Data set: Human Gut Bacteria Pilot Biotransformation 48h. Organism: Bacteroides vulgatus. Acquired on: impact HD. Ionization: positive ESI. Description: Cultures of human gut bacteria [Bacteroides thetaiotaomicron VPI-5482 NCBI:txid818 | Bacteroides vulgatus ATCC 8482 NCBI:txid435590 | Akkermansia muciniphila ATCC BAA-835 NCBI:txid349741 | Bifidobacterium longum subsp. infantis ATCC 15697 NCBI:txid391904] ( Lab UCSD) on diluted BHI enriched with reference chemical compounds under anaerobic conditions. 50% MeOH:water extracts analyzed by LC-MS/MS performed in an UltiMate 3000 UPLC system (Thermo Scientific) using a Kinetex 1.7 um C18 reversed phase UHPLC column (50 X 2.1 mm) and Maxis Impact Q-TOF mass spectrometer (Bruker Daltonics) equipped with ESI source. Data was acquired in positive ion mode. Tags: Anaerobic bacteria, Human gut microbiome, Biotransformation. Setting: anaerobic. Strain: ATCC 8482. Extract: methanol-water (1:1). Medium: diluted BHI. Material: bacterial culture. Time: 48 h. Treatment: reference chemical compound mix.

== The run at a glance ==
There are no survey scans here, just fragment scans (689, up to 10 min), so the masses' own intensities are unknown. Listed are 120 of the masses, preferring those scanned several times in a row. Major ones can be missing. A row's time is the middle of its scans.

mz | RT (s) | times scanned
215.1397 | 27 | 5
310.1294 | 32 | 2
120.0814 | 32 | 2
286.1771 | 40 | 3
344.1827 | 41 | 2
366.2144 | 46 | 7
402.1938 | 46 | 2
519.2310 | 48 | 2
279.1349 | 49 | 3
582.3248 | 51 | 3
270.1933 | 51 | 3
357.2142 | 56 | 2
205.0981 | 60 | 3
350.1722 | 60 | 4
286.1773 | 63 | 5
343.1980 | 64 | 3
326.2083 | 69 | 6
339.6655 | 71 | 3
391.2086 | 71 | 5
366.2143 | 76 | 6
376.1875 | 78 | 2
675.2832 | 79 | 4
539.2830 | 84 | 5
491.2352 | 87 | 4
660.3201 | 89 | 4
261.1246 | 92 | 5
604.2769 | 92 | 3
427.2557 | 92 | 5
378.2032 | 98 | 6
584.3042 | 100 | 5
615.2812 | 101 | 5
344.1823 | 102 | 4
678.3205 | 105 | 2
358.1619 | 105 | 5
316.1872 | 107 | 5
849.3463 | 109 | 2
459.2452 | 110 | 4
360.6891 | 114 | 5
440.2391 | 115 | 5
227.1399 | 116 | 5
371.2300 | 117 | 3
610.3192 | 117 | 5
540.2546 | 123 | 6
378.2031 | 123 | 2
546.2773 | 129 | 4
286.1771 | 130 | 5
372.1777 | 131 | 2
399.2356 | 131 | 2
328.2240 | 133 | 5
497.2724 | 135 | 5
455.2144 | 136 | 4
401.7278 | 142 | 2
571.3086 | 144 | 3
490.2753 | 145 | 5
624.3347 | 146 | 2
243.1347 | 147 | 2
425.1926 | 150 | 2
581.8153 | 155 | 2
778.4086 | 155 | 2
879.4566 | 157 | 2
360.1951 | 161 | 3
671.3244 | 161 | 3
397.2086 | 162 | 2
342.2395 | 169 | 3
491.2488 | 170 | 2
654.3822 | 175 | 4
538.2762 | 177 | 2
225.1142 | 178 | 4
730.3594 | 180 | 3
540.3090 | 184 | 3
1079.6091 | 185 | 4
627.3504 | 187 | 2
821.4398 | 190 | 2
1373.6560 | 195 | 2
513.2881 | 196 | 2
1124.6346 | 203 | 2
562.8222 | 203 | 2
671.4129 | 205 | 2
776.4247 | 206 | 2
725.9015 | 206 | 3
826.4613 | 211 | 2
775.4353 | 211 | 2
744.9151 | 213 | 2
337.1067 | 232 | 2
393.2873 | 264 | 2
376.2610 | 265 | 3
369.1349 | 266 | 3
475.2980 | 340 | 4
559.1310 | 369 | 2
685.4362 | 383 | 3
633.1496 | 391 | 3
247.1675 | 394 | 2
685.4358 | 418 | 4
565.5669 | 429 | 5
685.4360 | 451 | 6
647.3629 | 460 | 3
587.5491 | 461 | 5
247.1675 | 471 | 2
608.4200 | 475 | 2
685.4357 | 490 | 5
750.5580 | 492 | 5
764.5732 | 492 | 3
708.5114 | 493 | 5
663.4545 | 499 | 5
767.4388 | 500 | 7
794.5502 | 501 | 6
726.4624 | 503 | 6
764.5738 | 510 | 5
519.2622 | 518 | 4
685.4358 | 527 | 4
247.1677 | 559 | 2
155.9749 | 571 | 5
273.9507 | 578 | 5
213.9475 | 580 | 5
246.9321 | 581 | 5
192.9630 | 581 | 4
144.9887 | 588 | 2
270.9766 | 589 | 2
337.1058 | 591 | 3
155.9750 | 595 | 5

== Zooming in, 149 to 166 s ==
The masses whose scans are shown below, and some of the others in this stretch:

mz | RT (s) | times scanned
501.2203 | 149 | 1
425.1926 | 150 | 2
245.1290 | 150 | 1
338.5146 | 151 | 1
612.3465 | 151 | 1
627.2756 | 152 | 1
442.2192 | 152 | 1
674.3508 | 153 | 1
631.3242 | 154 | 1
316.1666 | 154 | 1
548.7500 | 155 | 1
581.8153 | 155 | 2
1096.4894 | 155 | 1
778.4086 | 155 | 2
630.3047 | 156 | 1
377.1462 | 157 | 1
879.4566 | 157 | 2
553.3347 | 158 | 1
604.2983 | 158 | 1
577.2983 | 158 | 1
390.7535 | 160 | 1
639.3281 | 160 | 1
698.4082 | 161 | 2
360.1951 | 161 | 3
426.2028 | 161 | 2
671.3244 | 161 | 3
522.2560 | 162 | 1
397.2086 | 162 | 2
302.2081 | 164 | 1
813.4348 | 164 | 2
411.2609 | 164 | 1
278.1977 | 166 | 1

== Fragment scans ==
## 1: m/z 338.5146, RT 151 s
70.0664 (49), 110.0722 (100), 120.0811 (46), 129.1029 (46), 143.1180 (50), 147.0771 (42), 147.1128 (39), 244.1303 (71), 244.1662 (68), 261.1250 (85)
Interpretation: By mass alone: 129.1029 C6H13N2O+, 120.0811 C8H10N+, 110.0722 C5H8N3+.

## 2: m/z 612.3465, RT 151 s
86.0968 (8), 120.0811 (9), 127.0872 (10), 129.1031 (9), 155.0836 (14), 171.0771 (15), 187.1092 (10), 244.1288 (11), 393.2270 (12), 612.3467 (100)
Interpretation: By mass alone: 171.0771 C7H11N2O3+, 129.1031 C6H13N2O+, 127.0872 C6H11N2O+, 120.0811 C8H10N+, 86.0968 C5H12N+.

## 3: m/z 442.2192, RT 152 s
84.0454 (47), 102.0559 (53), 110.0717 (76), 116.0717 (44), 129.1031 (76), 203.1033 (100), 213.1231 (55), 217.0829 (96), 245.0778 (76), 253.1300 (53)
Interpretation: Best ion formula, uncertain: C20H32N3O8+. Another ion of the same compound would help confirm this.
Peak assignments:
- 84.0454: C4H6NO+
- 102.0559: C4H8NO2+
- 110.0717: C5H8N3+
- 116.0717: C5H10NO2+
- 129.1031: C6H13N2O+
- 203.1033: C8H15N2O4+
- 217.0829: C8H13N2O5+
- 245.0778: C9H13N2O6+
- 253.1300: C10H21O7+

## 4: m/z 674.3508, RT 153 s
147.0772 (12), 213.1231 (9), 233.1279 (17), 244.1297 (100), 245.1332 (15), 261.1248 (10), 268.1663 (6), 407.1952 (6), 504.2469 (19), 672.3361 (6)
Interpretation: Likely formula C32H47N7O9 ([M+H]+, ion C32H48N7O9+).
Peak assignments:
- 147.0772: C5H11N2O3+
- 233.1279: C11H15N5O+•
- 244.1297: C10H18N3O4+
- 261.1248: C14H17N2O3+
- 268.1663: C13H22N3O3+
- 407.1952: C19H27N4O6+
- 504.2469: C24H34N5O7+
Ranked candidates for C32H47N7O9 [M+H]+:
- CC(N)C(=O)NC(C(=O)N1CCCC1C(=O)NC(Cc1ccc(O)cc1)C(=O)N1CCCC1C(=O)NC(CCC(N)=O)C(=O)O)C(C)C 25%
- CCC(C)C(NC(=O)CN)C(=O)N1CCCC1C(=O)NC(Cc1ccc(O)cc1)C(=O)N1CCCC1C(=O)NC(CCC(N)=O)C(=O)O (in silico) 4%
- something else 71%

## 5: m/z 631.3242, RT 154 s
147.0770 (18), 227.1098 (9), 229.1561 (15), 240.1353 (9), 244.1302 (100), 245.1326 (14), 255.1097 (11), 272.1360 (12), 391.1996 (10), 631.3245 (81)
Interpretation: Likely formula C26H46N8O8S ([M+H]+, ion C26H47N8O8S+). This scan alone may not settle the call.
Peak assignments:
- 147.0770: C5H11N2O3+
- 229.1561: C11H21N2O3+
- 240.1353: C11H18N3O3+
- 244.1302: C10H18N3O4+
- 631.3245: C26H47N8O8S+ (precursor)

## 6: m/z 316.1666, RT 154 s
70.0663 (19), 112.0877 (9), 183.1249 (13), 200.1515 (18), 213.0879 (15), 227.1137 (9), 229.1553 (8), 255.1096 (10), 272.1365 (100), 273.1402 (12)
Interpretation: By mass alone: 112.0877 C5H10N3+.

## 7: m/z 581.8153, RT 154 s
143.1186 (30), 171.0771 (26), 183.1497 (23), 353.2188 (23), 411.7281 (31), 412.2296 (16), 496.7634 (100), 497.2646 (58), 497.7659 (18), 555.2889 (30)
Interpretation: By mass alone: 171.0771 C7H11N2O3+, 143.1186 C7H15N2O+.

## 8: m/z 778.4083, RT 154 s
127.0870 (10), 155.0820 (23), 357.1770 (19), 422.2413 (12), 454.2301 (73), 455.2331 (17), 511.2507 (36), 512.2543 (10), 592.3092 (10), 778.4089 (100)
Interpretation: Likely formula C35H55N9O11 ([M+H]+, ion C35H56N9O11+).
Peak assignments:
- 127.0870: C6H11N2O+
- 155.0820: C7H11N2O2+
- 357.1770: C14H29O10+
- 778.4089: C35H56N9O11+ (precursor)
Ranked candidates for C35H55N9O11 [M+H]+:
- CC(C)CC(NC(=O)C1CCCN1C(=O)CN)C(=O)NCC(=O)N1CCCC1C(=O)N1CC(O)CC1C(=O)NCC(=O)N1CCCC1C(=O)NC(C)C(=O)O (in silico) 11%
- something else 89%

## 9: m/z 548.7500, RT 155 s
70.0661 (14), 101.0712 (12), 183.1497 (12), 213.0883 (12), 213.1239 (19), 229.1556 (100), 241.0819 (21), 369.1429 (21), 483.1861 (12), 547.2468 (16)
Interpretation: By mass alone: 101.0712 C4H9N2O+, 70.0661 C4H8N+.

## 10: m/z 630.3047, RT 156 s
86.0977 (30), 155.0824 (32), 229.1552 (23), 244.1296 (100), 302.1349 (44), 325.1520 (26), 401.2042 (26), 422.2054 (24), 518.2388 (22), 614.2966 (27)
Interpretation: By mass alone: 155.0824 C7H11N2O2+.

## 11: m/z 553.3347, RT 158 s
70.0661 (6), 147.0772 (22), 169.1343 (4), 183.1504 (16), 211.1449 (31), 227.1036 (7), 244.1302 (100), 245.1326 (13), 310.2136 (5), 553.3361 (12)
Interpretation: [M+H]+ of C26H44N6O7; a weak lead is CC(C)CC(N)C(=O)N1CCCC1C(=O)NC(C(=O)N1CCCC1C(=O)NC(CCC(N)=O)C(=O)O)C(C)C or something close to it.
Peak assignments:
- 70.0661: C4H8N+
- 147.0772: C5H11N2O3+
- 183.1504: C10H19N2O+
- 211.1449: C11H19N2O2+
- 227.1036: C10H15N2O4+
- 244.1302: C10H18N3O4+
- 310.2136: C16H28N3O3+
- 553.3361: C26H45N6O7+ (precursor)

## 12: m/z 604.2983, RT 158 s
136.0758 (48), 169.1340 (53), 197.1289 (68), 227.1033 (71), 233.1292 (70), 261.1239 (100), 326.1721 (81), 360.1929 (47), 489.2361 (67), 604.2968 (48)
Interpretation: Likely beta-casochemotide-1, CC(C)C(NC(=O)C1CCCN1C(=O)C(N)Cc1ccc(O)cc1)C(=O)NC(CCC(=O)O)C(=O)N1CCCC1C(=O)O or a close isomer (C29H41N5O9, [M+H]+). Likely class: Polypeptides.
Peak assignments:
- 136.0758: C8H10NO+
- 169.1340: C9H17N2O+
- 197.1289: C10H17N2O2+
- 227.1033: C10H15N2O4+
- 233.1292: C13H17N2O2+
- 261.1239: C14H17N2O3+
- 326.1721: C15H24N3O5+
- 360.1929: C19H26N3O4+
- 489.2361: C24H33N4O7+
- 604.2968: C29H42N5O9+ (precursor)

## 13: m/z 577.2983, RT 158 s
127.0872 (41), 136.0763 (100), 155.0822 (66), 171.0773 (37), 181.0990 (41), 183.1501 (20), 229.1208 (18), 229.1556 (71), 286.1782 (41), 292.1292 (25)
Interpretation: Likely formula C27H40N6O8 ([M+H]+, ion C27H41N6O8+). This scan alone may not settle the call.
Peak assignments:
- 127.0872: C6H11N2O+
- 136.0763: C8H10NO+
- 155.0822: C7H11N2O2+
- 171.0773: C7H11N2O3+
- 183.1501: C10H19N2O+
- 229.1208: C11H13N6+
- 229.1556: C11H21N2O3+
- 286.1782: C13H24N3O4+
- 292.1292: C12H16N6O3+•

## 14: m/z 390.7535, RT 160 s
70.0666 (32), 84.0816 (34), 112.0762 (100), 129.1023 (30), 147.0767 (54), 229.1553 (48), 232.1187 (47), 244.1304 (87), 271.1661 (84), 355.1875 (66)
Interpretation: By mass alone: 147.0767 C5H11N2O3+, 112.0762 C6H10NO+, 84.0816 C5H10N+.

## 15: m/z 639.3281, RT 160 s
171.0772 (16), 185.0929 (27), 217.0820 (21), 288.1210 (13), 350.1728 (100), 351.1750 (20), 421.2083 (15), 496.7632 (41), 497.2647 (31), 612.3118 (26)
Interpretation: By mass alone: 171.0772 C7H11N2O3+.

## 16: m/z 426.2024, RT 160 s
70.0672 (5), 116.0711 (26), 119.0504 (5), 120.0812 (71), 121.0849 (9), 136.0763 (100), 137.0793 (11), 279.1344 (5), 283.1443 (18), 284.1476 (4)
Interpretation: Likely Phe-Tyr-Pro, NC(Cc1ccccc1)C(=O)NC(Cc1ccc(O)cc1)C(=O)N1CCCC1C(=O)O or a close isomer (C23H27N3O5, [M+H]+). Likely class: Carboxylic acids and derivatives.
Peak assignments:
- 116.0711: C5H10NO2+
- 119.0504: C8H7O+
- 120.0812: C8H10N+
- 136.0763: C8H10NO+
- 279.1344: C14H19N2O4+

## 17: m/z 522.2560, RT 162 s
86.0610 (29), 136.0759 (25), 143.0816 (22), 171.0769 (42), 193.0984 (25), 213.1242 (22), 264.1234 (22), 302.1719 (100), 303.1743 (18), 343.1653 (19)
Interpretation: Best ion formula, uncertain: C24H36N5O8+.
Peak assignments:
- 86.0610: C4H8NO+
- 136.0759: C8H10NO+
- 143.0816: C6H11N2O2+
- 171.0769: C7H11N2O3+
- 193.0984: C10H13N2O2+
- 213.1242: C10H17N2O3+
- 302.1719: C13H24N3O5+

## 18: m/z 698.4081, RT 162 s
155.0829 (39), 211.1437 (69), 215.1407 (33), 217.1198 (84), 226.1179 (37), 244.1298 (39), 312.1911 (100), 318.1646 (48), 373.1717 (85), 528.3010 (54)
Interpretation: Likely formula C32H55N7O10 ([M+H]+, ion C32H56N7O10+). This scan alone may not settle the call.
Peak assignments:
- 155.0829: C7H11N2O2+
- 211.1437: C9H17N5O+•
- 215.1407: C10H19N2O3+
- 244.1298: C10H18N3O4+
- 318.1646: C8H24N5O8+
- 373.1717: C27H21N2+
- 528.3010: C19H42N7O10+

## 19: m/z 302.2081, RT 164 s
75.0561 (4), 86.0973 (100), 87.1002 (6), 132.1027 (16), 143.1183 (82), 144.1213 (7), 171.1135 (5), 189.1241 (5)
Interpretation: Likely formula C14H27N3O4 ([M+H]+, ion C14H28N3O4+).
Peak assignments:
- 86.0973: C5H12N+
- 132.1027: C6H14NO2+
- 143.1183: C7H15N2O+
- 171.1135: C8H15N2O2+
- 189.1241: C8H17N2O3+
Ranked candidates for C14H27N3O4 [M+H]+:
- Gly-Ile-Ile, CCC(C)C(NC(=O)C(NC(=O)CN)C(C)CC)C(=O)O 17%
- Gly-Leu-Ile, CCC(C)C(NC(=O)C(CC(C)C)NC(=O)CN)C(=O)O 5%
- Gly-Ile-Leu, CCC(C)C(NC(=O)CN)C(=O)NC(CC(C)C)C(=O)O 4%
- something else 74%

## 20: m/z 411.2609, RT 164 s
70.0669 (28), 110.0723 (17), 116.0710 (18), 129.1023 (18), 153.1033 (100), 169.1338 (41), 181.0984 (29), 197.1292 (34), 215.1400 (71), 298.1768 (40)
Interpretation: Likely formula C20H34N4O5 ([M+H]+, ion C20H35N4O5+).
Peak assignments:
- 110.0723: C5H8N3+
- 116.0710: C5H10NO2+
- 129.1023: C6H13N2O+
- 153.1033: C8H13N2O+
- 169.1338: C9H17N2O+
- 181.0984: C9H13N2O2+
- 197.1292: C10H17N2O2+
- 215.1400: C10H19N2O3+
- 298.1768: C14H24N3O4+

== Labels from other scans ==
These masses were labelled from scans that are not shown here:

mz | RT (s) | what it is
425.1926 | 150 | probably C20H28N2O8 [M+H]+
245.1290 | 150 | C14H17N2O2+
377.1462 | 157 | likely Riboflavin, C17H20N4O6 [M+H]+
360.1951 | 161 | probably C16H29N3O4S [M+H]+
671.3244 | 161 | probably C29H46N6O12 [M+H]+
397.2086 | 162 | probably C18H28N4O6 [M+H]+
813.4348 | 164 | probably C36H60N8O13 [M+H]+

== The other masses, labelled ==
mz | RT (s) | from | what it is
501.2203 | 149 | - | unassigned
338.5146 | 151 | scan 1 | unassigned
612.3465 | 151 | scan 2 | unassigned
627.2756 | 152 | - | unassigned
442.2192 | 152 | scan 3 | tentatively C20H32N3O8+
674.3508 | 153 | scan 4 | probably C32H47N7O9 [M+H]+
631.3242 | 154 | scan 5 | probably C26H46N8O8S [M+H]+
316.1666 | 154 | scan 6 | unassigned
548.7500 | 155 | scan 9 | unassigned
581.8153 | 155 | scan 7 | unassigned
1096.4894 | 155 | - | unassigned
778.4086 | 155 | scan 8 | probably C35H55N9O11 [M+H]+
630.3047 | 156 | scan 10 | unassigned
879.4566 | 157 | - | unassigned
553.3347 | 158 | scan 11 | tentatively CC(C)CC(N)C(=O)N1CCCC1C(=O)NC(C(=O)N1CCCC1C(=O)NC(CCC(N)=O)C(=O)O)C(C)C or an isomer, C26H44N6O7 [M+H]+
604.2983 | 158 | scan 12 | likely beta-casochemotide-1 or an isomer, C29H41N5O9 [M+H]+
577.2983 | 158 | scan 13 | probably C27H40N6O8 [M+H]+
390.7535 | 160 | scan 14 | unassigned
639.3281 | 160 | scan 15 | unassigned
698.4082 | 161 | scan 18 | probably C32H55N7O10 [M+H]+
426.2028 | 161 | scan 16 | likely Phe-Tyr-Pro or an isomer, C23H27N3O5 [M+H]+
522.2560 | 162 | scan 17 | tentatively C24H36N5O8+
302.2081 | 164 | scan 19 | probably C14H27N3O4 [M+H]+
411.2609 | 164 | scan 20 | probably C20H34N4O5 [M+H]+
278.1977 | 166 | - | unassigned